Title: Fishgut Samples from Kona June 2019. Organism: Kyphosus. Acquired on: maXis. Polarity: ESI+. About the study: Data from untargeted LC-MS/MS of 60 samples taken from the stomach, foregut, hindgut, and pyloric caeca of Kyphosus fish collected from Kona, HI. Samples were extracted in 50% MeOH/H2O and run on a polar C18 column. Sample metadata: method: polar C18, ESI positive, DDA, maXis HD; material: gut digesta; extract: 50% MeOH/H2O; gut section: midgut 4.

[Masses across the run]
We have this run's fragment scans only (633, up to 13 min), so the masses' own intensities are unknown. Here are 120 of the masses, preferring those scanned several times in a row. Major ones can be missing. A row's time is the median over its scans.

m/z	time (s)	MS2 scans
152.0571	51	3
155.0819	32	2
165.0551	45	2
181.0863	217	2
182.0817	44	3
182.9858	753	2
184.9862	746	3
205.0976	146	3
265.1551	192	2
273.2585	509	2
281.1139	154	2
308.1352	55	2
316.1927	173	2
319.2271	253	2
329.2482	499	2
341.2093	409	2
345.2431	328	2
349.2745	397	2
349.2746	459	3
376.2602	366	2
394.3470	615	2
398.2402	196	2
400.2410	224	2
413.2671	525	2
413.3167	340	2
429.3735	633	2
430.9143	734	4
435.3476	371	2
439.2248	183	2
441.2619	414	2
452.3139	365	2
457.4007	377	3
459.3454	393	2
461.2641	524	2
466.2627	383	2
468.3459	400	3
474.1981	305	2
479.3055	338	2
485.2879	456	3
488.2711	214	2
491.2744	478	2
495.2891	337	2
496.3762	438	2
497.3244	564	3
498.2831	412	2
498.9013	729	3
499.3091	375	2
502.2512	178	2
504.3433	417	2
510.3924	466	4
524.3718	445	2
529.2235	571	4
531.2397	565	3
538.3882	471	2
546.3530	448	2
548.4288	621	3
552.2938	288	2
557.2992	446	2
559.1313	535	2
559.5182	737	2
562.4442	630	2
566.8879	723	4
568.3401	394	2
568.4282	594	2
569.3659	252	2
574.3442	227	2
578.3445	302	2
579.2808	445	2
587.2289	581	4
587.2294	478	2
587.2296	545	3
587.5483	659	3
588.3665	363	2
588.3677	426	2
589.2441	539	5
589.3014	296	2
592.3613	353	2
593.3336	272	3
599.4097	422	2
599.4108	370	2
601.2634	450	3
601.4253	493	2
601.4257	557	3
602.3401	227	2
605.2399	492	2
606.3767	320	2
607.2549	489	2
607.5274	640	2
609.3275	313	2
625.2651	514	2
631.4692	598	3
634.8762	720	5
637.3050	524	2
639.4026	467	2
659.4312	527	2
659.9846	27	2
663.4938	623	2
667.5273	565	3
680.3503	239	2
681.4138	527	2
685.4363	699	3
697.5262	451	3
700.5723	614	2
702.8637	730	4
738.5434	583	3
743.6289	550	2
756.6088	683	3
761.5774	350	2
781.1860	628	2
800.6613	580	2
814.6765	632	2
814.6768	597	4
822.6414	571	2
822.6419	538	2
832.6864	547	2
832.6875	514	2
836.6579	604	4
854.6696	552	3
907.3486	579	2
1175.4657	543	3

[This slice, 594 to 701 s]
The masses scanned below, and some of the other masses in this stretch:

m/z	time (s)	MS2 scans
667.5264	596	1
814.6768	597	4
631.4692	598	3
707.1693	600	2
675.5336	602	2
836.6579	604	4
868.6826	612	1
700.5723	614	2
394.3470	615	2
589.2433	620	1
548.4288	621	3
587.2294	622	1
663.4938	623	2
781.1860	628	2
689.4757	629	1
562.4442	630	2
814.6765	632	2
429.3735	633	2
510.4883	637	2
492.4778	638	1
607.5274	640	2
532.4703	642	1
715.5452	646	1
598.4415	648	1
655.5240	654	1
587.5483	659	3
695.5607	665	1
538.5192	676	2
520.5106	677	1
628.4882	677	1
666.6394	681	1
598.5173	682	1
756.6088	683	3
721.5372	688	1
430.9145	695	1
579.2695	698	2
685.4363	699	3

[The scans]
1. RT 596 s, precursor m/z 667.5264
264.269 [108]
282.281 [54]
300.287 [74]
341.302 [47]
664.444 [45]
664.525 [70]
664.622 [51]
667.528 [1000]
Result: Best ion formula, uncertain: C38H71N2O7+.

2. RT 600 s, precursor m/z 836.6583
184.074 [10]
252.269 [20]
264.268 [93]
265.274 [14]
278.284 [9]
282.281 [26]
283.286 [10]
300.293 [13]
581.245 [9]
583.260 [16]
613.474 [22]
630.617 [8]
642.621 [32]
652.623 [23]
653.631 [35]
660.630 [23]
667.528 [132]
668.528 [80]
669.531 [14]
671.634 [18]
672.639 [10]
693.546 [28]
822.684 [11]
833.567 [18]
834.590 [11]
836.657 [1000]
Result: Ion formula C47H91NNaO9+; adduct and structure open. This ion alone may not settle the call.

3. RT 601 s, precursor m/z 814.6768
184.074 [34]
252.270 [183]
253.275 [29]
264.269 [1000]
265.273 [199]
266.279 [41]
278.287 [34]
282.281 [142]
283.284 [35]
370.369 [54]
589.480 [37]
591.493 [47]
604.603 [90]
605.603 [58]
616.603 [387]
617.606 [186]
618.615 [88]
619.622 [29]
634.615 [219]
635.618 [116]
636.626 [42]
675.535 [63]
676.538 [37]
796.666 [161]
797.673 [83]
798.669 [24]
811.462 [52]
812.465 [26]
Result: C47H92NO9+; most likely C47H91NO9 as [M+H]+. No structure assigned. Class: Sphingolipids.
Annotated peaks: m/z 796.666 C47H90NO8+ (H2O lost) | m/z 634.615 C41H80NO3+ | m/z 616.603 C41H78NO2+ | m/z 605.603 C44H77+ | m/z 604.603 C40H78NO2+ | m/z 370.369 C23H48NO2+ | m/z 282.281 C18H36NO+ | m/z 264.269 C18H34N+ | m/z 252.270 C17H34N+

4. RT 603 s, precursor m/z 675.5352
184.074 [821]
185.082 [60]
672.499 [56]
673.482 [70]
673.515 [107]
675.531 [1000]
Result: Formula candidates: C45H71O4+, score 0.15.

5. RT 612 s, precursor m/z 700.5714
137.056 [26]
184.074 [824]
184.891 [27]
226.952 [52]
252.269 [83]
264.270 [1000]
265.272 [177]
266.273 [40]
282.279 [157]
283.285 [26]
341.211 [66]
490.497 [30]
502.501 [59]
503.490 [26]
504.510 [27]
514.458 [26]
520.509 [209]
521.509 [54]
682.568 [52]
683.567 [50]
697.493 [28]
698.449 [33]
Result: Fragments are those of a hexosylceramide. Mass fits HexCer 18:1;O2/16:0, C40H77NO8, as [M+H]+. Double-bond positions are not determined.
Annotated peaks: m/z 521.509 C38H65+ | m/z 520.509 C34H66NO2+ | m/z 502.501 C34H64NO+ | m/z 341.211 C22H29O3+ | m/z 282.279 C18H36NO+ | m/z 264.270 C18H34N+ | m/z 252.269 C17H34N+

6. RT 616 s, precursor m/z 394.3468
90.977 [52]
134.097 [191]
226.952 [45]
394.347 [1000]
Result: Tentatively DODPA, CC(C)(C)CC(C)(C)c1ccc(Nc2ccc(C(C)(C)CC(C)(C)C)cc2)cc1 or a related isomer (C28H43N, [M+H]+). Class: Benzene and substituted derivatives.
Chance of each structure for C28H43N [M+H]+: DODPA, CC(C)(C)CC(C)(C)c1ccc(Nc2ccc(C(C)(C)CC(C)(C)C)cc2)cc1, p=0.46 | not listed, p=0.54
Annotated peaks: m/z 394.347 C28H44N+ precursor | m/z 134.097 C9H12N+

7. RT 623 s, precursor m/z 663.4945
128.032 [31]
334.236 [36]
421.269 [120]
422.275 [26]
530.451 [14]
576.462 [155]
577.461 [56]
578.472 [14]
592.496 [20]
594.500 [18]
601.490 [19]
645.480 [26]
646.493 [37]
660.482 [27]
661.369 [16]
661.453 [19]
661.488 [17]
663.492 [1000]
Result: Tentatively Topostin D (D640), CCCCCCCCCCCCCC(CC(=O)NCC(=O)NC(CO)C(=O)O)OC(=O)CCCCCCCCCCCC(C)C or a related isomer (C36H68N2O7, [M+Na]+). Class: Carboxylic acids and derivatives.
Annotated peaks: m/z 646.493 C36H67N2NaO6+• | m/z 594.500 C35H66N2O5+• | m/z 592.496 C36H66NO5+ (H2NNaO2 lost) | m/z 577.461 C34H61N2O5+ | m/z 421.269 C21H38N2NaO5+ | m/z 334.236 C18H33NNaO3+ | m/z 128.032 C3H7NNaO3+

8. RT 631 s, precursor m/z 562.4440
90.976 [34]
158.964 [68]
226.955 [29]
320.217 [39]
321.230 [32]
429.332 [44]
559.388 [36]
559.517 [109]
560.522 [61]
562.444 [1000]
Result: Ion formula C32H61NNaO5+; adduct and structure open. This ion alone may not settle the call.

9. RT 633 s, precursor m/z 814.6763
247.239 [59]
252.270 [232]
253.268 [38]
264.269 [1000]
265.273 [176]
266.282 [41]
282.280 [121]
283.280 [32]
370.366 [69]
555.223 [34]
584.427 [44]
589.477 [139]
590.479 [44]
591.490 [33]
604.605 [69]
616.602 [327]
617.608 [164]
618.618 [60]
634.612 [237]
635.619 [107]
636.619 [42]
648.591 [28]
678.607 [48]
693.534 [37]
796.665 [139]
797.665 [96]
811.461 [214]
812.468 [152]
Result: Lipid HexCer 41:1;O3 (C47H91NO9, [M+H]+); chains and positions are not fixed.
Annotated peaks: m/z 796.665 C47H90NO8+ (H2O lost) | m/z 678.607 C42H80NO5+ | m/z 618.618 C41H80NO2+ | m/z 616.602 C41H78NO2+ | m/z 604.605 C40H78NO2+ | m/z 282.280 C18H36NO+ | m/z 264.269 C18H34N+ | m/z 252.270 C17H34N+

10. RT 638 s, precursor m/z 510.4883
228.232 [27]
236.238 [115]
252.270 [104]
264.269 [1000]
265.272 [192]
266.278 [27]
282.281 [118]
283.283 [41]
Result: Fragments are those of a ceramide. Mass fits Cer 18:1;O2/14:0, C32H63NO3, as [M+H]+.
Annotated peaks: m/z 282.281 C18H36NO+ | m/z 264.269 C18H34N+ | m/z 252.270 C17H34N+ | m/z 236.238 C16H30N+

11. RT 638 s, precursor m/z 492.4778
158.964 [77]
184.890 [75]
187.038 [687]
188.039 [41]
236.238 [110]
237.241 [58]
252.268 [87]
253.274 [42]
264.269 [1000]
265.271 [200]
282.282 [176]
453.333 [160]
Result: Lipid: Cer 18:1;O2/14:0 (C32H63NO3, [M+H-H2O]+).
Annotated peaks: m/z 264.269 C18H34N+ | m/z 236.238 C16H30N+

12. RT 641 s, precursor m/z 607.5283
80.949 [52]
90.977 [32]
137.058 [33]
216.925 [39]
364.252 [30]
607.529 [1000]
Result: Reads as inorganic or metal-containing ion.

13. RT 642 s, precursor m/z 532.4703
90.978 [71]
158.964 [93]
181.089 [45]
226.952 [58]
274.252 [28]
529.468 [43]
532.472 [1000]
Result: Comes out with scan 10, and together they fit one molecule, C32H63NO3, as [M+H]+ there and [M+Na]+ here. So this ion is probably C32H63NNaO3+.

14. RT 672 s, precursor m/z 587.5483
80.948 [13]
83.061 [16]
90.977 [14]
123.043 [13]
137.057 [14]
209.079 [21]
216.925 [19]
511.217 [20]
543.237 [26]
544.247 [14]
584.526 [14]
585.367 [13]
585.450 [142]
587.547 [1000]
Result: Reads as inorganic or metal-containing ion. This scan alone may not settle the call.

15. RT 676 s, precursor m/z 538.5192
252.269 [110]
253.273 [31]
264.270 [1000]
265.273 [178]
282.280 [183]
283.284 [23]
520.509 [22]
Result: Level 3: Cer 18:1;O2/16:0 | C34H67NO3 | [M+H]+. Double-bond positions are not determined.
Annotated peaks: m/z 282.280 C18H36NO+ | m/z 264.270 C18H34N+ | m/z 252.269 C17H34N+

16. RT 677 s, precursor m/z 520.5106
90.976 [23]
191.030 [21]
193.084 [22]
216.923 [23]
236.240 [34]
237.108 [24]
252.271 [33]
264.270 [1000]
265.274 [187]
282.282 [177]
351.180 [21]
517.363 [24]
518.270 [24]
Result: Appears at about the same time as scan 15, and together they fit one molecule, C34H67NO3, as [M+H]+ there and [M+H-H2O]+ here. Fragments are those of a ceramide. Mass fits Cer 18:1;O2/16:0, C34H67NO3, as [M+H-H2O]+.
Annotated peaks: m/z 264.270 C18H34N+

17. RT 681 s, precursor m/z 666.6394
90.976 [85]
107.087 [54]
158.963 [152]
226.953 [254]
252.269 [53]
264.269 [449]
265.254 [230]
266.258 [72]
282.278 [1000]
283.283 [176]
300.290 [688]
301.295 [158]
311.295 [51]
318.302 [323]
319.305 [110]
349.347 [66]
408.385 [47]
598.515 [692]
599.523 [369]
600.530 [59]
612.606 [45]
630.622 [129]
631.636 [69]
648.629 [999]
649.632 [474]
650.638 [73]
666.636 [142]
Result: Best ion formula, uncertain: C42H84NO4+. This scan alone may not settle the call.

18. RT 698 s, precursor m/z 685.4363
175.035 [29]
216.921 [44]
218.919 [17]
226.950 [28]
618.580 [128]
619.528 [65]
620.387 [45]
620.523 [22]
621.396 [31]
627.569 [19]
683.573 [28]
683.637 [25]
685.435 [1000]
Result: Ion formula C42H63NaO4P+; adduct and structure open. This ion alone may not settle the call.

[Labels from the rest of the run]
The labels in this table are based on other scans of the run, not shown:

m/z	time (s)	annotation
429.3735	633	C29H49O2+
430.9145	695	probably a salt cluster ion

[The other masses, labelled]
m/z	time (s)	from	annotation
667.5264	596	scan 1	tentatively C38H71N2O7+
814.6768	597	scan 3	probably C47H91NO9 [M+H]+
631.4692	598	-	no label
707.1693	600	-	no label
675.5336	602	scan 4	no label
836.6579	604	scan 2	probably C47H91NNaO9+
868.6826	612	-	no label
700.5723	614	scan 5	HexCer 18:1;O2/16:0, C40H77NO8 [M+H]+
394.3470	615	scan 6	tentatively DODPA or an isomer, C28H43N [M+H]+, usually a lab contaminant
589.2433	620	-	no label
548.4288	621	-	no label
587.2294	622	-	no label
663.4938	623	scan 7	tentatively Topostin D (D640) or an isomer, C36H68N2O7 [M+Na]+
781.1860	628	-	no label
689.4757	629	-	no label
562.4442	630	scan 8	probably C32H61NNaO5+
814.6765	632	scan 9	HexCer 41:1;O3, C47H91NO9 [M+H]+
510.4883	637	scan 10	Cer 18:1;O2/14:0, C32H63NO3 [M+H]+
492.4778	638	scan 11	Cer 18:1;O2/14:0, C32H63NO3 [M+H-H2O]+
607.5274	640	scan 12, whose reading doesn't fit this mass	no label
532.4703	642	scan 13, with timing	probably [M+Na]+ of the molecule that gives 510.4883 (Cer 18:1;O2/14:0)
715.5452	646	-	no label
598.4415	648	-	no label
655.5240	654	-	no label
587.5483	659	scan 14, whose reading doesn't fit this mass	no label
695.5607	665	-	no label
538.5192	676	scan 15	Cer 18:1;O2/16:0, C34H67NO3 [M+H]+
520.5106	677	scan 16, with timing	probably [M+H-H2O]+ of the molecule that gives 538.5192 (Cer 18:1;O2/16:0)
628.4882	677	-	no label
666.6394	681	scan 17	tentatively C42H84NO4+
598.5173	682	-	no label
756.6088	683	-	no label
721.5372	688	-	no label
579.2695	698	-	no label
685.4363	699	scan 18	probably C42H63NaO4P+

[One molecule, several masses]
- At 637 s, 2 masses probably come from one molecule, Cer 18:1;O2/14:0 (C32H63NO3): 510.4883 [M+H]+ and 532.4703 [M+Na]+.
- At 676 s, 2 masses probably come from one molecule, Cer 18:1;O2/16:0 (C34H67NO3): 538.5192 [M+H]+ and 520.5106 [M+H-H2O]+.